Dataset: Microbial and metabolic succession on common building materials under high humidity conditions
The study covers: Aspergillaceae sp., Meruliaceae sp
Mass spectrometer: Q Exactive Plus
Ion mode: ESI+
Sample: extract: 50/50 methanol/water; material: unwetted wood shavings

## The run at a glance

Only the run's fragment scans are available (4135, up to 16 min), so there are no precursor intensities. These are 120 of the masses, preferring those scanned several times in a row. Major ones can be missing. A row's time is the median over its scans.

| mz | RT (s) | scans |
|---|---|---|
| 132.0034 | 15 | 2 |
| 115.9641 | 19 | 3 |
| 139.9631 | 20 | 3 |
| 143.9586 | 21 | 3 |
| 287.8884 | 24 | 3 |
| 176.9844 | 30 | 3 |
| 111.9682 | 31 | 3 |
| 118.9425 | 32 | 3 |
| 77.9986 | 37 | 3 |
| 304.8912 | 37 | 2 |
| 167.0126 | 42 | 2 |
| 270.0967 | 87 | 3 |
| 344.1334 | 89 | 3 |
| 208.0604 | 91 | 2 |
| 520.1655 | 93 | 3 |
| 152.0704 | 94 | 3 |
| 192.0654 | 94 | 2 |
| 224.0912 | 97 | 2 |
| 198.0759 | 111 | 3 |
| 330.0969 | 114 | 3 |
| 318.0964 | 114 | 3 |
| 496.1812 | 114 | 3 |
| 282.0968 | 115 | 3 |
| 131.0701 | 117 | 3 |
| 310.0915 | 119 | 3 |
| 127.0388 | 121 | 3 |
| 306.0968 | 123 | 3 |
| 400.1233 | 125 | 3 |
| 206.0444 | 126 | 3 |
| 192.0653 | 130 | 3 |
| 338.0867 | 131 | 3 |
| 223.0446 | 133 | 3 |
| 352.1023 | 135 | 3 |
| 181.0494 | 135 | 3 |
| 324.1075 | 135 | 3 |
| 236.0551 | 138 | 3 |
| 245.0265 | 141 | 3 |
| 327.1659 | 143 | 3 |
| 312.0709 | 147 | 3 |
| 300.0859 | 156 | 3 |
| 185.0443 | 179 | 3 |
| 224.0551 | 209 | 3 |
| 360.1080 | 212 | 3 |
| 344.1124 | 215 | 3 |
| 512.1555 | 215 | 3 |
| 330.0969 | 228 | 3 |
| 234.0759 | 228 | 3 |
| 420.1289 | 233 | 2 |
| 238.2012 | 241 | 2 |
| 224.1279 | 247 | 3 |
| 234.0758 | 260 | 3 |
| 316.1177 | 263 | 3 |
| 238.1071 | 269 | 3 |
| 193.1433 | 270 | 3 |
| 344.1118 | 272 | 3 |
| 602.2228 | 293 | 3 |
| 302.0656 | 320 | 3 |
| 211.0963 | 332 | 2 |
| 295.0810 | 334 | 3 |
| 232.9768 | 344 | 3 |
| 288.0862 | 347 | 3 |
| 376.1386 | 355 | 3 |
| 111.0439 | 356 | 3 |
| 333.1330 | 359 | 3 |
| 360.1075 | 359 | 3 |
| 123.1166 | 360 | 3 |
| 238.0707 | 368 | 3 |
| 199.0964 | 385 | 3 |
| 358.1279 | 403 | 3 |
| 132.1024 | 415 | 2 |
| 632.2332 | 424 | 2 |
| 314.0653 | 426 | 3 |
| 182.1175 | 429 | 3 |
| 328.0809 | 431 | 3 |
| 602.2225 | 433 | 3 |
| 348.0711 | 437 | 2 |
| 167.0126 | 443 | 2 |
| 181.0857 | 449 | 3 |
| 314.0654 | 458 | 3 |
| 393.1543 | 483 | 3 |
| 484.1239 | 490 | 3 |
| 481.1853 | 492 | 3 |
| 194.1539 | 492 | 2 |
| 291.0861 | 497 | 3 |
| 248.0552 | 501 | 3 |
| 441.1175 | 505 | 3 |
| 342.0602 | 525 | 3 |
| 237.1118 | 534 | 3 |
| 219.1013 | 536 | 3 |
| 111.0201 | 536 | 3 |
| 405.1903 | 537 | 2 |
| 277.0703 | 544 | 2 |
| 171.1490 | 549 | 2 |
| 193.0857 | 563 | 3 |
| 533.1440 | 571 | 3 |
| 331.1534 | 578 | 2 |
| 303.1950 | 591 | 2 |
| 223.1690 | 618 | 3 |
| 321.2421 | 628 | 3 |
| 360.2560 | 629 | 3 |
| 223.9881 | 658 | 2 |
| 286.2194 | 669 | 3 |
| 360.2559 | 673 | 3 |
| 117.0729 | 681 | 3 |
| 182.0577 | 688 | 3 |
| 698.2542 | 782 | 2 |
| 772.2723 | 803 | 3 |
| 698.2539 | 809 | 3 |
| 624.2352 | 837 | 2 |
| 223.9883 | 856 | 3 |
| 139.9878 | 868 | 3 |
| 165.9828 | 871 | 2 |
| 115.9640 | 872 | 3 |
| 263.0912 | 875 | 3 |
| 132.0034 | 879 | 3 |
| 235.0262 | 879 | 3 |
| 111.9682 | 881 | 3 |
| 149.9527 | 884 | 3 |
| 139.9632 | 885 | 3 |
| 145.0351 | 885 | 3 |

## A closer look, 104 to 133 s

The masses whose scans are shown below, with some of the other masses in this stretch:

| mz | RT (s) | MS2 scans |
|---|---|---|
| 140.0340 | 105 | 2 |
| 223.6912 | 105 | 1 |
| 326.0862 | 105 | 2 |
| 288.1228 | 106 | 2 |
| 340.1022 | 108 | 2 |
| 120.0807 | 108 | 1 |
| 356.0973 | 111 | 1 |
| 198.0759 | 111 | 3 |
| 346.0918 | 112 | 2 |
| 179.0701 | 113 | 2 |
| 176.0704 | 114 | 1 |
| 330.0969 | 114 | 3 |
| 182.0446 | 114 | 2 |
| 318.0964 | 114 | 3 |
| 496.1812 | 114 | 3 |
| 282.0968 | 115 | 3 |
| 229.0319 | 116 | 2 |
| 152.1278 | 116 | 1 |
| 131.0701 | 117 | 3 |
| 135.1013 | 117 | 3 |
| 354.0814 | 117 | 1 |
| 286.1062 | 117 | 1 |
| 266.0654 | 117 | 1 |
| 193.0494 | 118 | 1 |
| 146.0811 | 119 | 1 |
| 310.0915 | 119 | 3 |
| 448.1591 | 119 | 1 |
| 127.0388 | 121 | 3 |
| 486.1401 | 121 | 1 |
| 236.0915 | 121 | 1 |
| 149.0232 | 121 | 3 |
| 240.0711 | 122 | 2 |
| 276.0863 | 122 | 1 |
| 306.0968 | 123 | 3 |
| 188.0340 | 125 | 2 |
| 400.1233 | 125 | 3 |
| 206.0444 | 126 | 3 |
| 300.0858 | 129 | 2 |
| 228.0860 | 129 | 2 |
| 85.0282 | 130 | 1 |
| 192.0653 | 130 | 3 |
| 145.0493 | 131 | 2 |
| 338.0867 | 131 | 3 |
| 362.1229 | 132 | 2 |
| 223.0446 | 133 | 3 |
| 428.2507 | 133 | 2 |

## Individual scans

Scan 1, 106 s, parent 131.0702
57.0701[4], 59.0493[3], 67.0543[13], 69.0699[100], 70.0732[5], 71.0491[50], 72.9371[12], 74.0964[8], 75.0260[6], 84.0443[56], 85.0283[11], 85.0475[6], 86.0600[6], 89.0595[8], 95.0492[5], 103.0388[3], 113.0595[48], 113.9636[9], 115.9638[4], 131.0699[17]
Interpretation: [M+H]+ of C6H10O3; a weak lead is Mevalolactone, CC1(O)CCOC(=O)C1 or something close to it.
Possible structures for C6H10O3 [M+H]+ (probability): Mevalolactone, CC1(O)CCOC(=O)C1 0.25; other 0.75
Peak formulas, by exact mass: 67.0543: C5H7+ (CH2O2 + H2O lost); 69.0699: C5H9+ (CH2O3 lost); 71.0491: C4H7O+ (C2H4O2 lost); 85.0283: C4H5O2+ (C2H6O lost); 89.0595: C4H9O2+ (C2H2O lost); 95.0492: C6H7O+ (2 H2O lost); 113.0595: C6H9O2+ (H2O lost); 131.0699: C6H11O3+ (precursor)

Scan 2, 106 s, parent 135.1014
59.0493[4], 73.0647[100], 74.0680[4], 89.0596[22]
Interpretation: The ion is C6H15O3+.
Peak formulas, by exact mass: 59.0493: C3H7O+ (C3H8O2 lost); 73.0647: C4H9O+ (C2H6O2 lost); 89.0596: C4H9O2+ (C2H6O lost)

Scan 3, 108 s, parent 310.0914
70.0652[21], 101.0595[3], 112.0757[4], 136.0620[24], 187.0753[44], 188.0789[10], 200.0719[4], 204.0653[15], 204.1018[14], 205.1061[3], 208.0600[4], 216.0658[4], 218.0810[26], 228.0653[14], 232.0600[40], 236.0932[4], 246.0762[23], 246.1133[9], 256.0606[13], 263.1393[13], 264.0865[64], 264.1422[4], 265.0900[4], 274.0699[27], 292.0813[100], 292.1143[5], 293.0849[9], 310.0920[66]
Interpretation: The ion is C14H16NO7+.
Peak formulas, by exact mass: 70.0652: C4H8N+; 112.0757: C6H10NO+; 187.0753: C12H11O2+; 204.0653: C11H10NO3+; 204.1018: C12H14NO2+; 218.0810: C12H12NO3+ (C2H4O4 lost); 228.0653: C13H10NO3+; 232.0600: C12H10NO4+ (C2H6O3 lost); 246.0762: C13H12NO4+ (CH2O2 + H2O lost); 256.0606: C14H10NO4+ (3 H2O lost); 264.0865: C13H14NO5+ (CH2O2 lost); 274.0699: C14H12NO5+ (2 H2O lost); 292.0813: C14H14NO6+ (H2O lost); 310.0920: C14H16NO7+ (precursor)

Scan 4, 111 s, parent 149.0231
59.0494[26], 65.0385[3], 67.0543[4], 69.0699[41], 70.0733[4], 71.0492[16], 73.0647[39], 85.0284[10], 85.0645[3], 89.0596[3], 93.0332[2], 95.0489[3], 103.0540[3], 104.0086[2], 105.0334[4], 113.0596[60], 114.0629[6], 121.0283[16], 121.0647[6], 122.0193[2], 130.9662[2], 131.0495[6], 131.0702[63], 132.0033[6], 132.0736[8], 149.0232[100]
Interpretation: Ion formula probably C8H5O3+. Much of the strong signal is not assigned to this ion.

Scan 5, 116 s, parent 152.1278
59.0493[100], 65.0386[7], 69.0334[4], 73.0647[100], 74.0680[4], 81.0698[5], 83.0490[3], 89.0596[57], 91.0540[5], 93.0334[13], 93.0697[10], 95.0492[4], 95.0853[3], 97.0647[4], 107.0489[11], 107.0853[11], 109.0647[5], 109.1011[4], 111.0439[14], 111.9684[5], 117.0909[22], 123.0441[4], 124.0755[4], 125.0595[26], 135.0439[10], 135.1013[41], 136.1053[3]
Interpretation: Tentatively 2-(2-Ethoxyethoxy)ethanol, CCOCCOCCO (C6H14O3, [M+NH4]+). This scan alone may not settle the call.
Possible structures for C6H14O3 [M+NH4]+ (probability): 2-(2-Ethoxyethoxy)ethanol, CCOCCOCCO 0.61; other 0.39
Peak formulas, by exact mass: 59.0493: C3H7O+; 65.0386: C5H5+; 73.0647: C4H9O+; 81.0698: C6H9+; 89.0596: C4H9O2+; 117.0909: C6H13O2+ (H2O + NH3 lost); 135.1013: C6H15O3+ (NH3 lost)

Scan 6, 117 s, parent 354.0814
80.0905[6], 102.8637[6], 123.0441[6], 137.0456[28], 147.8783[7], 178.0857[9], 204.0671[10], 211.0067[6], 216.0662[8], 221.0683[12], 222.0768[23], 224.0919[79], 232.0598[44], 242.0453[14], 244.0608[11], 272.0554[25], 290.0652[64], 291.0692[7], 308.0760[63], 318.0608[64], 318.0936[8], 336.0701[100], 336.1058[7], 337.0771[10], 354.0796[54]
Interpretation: Likely formula C15H15NO9 ([M+H]+, ion C15H16NO9+).
Peak formulas, by exact mass: 123.0441: C7H7O2+; 178.0857: C10H12NO2+; 216.0662: C12H10NO3+; 221.0683: C11H11NO4+•; 222.0768: C11H12NO4+; 224.0919: C11H14NO4+; 232.0598: C12H10NO4+; 242.0453: C13H8NO4+; 244.0608: C13H10NO4+; 272.0554: C14H10NO5+; 290.0652: C14H12NO6+ (CH2O2 + H2O lost); 308.0760: C14H14NO7+ (CH2O2 lost); 318.0608: C15H12NO7+ (2 H2O lost); 336.0701: C15H14NO8+ (H2O lost); 354.0796: C15H16NO9+ (precursor)

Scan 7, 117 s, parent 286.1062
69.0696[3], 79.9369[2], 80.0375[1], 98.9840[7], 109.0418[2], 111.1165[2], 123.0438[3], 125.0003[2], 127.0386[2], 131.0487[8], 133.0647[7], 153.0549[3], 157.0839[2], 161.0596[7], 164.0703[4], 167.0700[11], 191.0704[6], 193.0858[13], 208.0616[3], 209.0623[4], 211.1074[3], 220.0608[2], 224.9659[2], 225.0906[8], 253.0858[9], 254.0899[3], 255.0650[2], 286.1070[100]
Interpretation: Losses from the precursor: CH5N to 255.0650. By mass alone: 153.0549 C8H9O3+, 123.0438 C7H7O2+, 111.1165 C8H15+, 69.0696 C5H9+. Tentative formulas, best first: C16H16NO4+, score 0.18.

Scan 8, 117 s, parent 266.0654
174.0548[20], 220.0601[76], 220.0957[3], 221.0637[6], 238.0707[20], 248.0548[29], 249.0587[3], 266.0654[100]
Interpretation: Likely formula C12H11NO6 ([M+H]+, ion C12H12NO6+).
Peak formulas, by exact mass: 174.0548: C10H8NO2+ (C2H4O4 lost); 220.0601: C11H10NO4+ (CH2O2 lost); 238.0707: C11H12NO5+ (CO lost); 248.0548: C12H10NO5+ (H2O lost); 266.0654: C12H12NO6+ (precursor)

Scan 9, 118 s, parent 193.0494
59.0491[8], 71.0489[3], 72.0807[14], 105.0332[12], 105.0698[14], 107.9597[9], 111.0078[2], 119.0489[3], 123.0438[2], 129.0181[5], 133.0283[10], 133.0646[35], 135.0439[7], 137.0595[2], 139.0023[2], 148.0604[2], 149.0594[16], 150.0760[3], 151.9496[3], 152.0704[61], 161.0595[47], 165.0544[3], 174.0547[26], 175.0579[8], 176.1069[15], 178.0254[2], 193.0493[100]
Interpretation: The ion is C10H9O4+.

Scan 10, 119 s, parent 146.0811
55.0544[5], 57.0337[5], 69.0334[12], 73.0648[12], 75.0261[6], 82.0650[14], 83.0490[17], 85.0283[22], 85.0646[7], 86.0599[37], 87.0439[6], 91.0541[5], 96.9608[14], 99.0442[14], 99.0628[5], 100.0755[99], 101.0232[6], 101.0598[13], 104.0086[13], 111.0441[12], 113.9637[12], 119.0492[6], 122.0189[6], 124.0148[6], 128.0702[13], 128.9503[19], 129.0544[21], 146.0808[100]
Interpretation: Likely formula C6H11NO3 ([M+H]+, ion C6H12NO3+). This scan alone may not settle the call.
Peak formulas, by exact mass: 55.0544: C4H7+ (C2H5NO3 lost); 57.0337: C3H5O+ (C3H7NO2 lost); 69.0334: C4H5O+ (C2H7NO2 lost); 73.0648: C4H9O+ (C2H3NO2 lost); 82.0650: C5H8N+ (CH2O2 + H2O lost); 83.0490: C5H7O+ (CH5NO2 lost); 85.0283: C4H5O2+ (C2H7NO lost); 85.0646: C5H9O+ (CH3NO2 lost); 86.0599: C4H8NO+ (C2H4O2 lost); 87.0439: C4H7O2+ (C2H5NO lost); 99.0442: C5H7O2+ (CH5NO lost); 100.0755: C5H10NO+ (CH2O2 lost); 101.0232: C4H5O3+ (C2H7N lost); 101.0598: C5H9O2+ (CH3NO lost); 111.0441: C6H7O2+ (H2O + NH3 lost); 128.0702: C6H10NO2+ (H2O lost); 129.0544: C6H9O3+ (NH3 lost); 146.0808: C6H12NO3+ (precursor)

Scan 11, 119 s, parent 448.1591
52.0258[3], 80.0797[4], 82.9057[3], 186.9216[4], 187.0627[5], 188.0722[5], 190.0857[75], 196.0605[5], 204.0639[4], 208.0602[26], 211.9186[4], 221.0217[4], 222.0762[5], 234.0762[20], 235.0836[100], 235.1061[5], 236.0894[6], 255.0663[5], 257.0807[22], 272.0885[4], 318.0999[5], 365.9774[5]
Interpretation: No annotation.

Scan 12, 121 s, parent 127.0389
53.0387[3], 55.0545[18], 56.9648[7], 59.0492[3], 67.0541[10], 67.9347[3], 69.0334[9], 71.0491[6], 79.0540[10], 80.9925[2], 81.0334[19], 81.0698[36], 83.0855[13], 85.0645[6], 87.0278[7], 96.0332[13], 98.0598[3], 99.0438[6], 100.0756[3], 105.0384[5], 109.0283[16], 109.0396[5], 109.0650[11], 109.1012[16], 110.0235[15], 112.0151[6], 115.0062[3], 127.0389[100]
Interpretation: Ion formula probably C6H7O3+.

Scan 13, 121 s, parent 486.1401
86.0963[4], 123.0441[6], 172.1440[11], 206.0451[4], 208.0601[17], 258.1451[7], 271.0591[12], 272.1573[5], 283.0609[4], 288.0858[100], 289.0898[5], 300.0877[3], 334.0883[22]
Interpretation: By mass alone: 172.1440 C8H18N3O+, 123.0441 C7H7O2+.

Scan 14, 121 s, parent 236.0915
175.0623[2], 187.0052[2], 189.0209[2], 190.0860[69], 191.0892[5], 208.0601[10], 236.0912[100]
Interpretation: Likely formula C12H13NO4 ([M+H]+, ion C12H14NO4+). Likely class: Carboxylic acids and derivatives.
Peak formulas, by exact mass: 190.0860: C11H12NO2+ (CH2O2 lost); 208.0601: C10H10NO4+ (C2H4 lost); 236.0912: C12H14NO4+ (precursor)

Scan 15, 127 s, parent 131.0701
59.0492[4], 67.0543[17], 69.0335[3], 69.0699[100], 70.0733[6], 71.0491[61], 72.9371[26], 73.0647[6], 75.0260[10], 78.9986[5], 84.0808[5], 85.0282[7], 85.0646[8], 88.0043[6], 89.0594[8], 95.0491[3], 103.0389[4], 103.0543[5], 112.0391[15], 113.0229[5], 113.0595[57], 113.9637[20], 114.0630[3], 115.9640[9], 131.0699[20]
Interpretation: [M+H]+ of C6H10O3. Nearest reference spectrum Mevalolactone, C1(=O)CC(C)(O)CCO1; the fit is partial, so an isomer is as likely.
Peak formulas, by exact mass: 59.0492: C3H7O+ (C3H4O2 lost); 67.0543: C5H7+ (CH2O2 + H2O lost); 69.0699: C5H9+ (CH2O3 lost); 71.0491: C4H7O+ (C2H4O2 lost); 85.0282: C4H5O2+ (C2H6O lost); 85.0646: C5H9O+ (CH2O2 lost); 89.0594: C4H9O2+ (C2H2O lost); 95.0491: C6H7O+ (2 H2O lost); 103.0389: C4H7O3+ (C2H4 lost); 113.0595: C6H9O2+ (H2O lost); 131.0699: C6H11O3+ (precursor)

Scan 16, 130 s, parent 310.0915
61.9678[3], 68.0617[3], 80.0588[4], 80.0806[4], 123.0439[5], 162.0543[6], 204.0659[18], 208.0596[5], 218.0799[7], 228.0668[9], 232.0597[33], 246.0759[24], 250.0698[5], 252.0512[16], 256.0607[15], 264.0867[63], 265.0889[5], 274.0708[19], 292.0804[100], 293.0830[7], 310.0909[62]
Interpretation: Likely formula C14H15NO7 ([M+H]+, ion C14H16NO7+).
Possible structures for C14H15NO7 [M+H]+ (probability): OC1=NC2C(O)C(O)C(O)C(O)C2c2cc3c(cc21)OCO3 0.11; OC1=NC2C(CC(O)C(O)C2O)c2cc3c(c(O)c21)OCO3 0.07; other 0.82
Peak formulas, by exact mass: 123.0439: C7H7O2+; 162.0543: C9H8NO2+; 204.0659: C11H10NO3+; 208.0596: C10H10NO4+; 232.0597: C12H10NO4+ (C2H6O3 lost); 246.0759: C13H12NO4+ (CH2O2 + H2O lost); 250.0698: C12H12NO5+ (C2H4O2 lost); 252.0512: C11H10NO6+ (C3H6O lost); 256.0607: C14H10NO4+ (3 H2O lost); 264.0867: C13H14NO5+ (CH2O2 lost); 274.0708: C14H12NO5+ (2 H2O lost); 292.0804: C14H14NO6+ (H2O lost); 310.0909: C14H16NO7+ (precursor)

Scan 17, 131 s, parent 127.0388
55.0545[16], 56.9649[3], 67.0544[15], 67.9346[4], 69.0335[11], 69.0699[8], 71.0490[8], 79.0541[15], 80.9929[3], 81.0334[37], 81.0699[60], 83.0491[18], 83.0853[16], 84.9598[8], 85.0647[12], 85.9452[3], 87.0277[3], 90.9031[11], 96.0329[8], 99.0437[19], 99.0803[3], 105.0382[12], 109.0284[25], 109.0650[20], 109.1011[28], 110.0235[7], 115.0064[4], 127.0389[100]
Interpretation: The ion is C6H7O3+.

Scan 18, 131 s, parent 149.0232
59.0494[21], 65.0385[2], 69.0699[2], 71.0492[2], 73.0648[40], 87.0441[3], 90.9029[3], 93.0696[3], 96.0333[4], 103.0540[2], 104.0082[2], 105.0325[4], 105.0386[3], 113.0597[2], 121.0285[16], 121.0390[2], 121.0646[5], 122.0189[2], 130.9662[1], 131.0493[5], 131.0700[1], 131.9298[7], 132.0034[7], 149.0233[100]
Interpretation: Ion formula probably C8H5O3+. May be an in-source fragment.

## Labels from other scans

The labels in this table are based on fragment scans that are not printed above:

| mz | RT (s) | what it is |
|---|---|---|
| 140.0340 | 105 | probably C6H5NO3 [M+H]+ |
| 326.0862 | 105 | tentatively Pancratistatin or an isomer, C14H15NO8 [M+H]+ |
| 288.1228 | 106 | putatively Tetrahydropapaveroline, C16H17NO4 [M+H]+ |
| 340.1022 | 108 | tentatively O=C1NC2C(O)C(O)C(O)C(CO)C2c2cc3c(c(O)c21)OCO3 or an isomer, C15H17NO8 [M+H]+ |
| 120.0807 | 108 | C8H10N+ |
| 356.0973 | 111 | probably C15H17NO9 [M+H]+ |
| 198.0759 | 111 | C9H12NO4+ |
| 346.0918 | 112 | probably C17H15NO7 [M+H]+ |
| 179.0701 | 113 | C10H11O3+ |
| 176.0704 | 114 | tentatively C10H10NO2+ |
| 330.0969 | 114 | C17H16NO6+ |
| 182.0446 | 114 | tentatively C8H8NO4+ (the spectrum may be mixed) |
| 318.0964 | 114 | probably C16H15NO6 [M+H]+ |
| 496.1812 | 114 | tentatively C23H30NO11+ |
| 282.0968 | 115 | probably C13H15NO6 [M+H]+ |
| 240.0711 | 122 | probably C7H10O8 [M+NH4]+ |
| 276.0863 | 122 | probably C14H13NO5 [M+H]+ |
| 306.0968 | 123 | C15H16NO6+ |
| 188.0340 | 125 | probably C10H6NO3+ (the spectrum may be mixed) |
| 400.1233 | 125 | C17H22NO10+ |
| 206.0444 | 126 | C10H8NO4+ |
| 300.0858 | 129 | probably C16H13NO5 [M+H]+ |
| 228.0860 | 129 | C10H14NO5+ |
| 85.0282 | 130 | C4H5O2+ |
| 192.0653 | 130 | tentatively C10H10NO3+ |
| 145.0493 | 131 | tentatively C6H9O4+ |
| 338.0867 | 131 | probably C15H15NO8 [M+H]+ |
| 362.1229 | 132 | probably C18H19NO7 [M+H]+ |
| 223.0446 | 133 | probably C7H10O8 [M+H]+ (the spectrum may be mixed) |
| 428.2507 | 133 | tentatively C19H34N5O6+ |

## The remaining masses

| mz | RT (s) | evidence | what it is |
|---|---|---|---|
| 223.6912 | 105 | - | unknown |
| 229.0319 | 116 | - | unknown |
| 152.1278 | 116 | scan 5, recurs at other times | tentatively 2-(2-Ethoxyethoxy)ethanol, C6H14O3 [M+NH4]+, usually a lab contaminant (perhaps background, or a peak's tail) |
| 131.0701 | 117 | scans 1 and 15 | tentatively Mevalolactone or an isomer, C6H10O3 [M+H]+ |
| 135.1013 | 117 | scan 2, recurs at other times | C6H15O3+ (perhaps background, or a peak's tail) |
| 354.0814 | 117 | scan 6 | probably C15H15NO9 [M+H]+ |
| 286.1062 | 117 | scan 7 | unknown |
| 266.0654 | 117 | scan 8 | probably C12H11NO6 [M+H]+ |
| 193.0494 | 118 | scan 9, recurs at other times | probably C10H9O4+ (perhaps background, or a peak's tail) |
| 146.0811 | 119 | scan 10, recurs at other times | probably C6H11NO3 [M+H]+ (perhaps background, or a peak's tail) |
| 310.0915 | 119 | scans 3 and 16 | probably C14H15NO7 [M+H]+ |
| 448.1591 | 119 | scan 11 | unknown |
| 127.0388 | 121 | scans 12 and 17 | tentatively C6H7O3+ |
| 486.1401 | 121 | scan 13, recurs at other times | unknown (perhaps background, or a peak's tail) |
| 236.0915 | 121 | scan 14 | probably C12H13NO4 [M+H]+ |
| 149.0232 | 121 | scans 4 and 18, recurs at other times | tentatively C8H5O3+ (the spectrum may be mixed) (perhaps background, or a peak's tail) |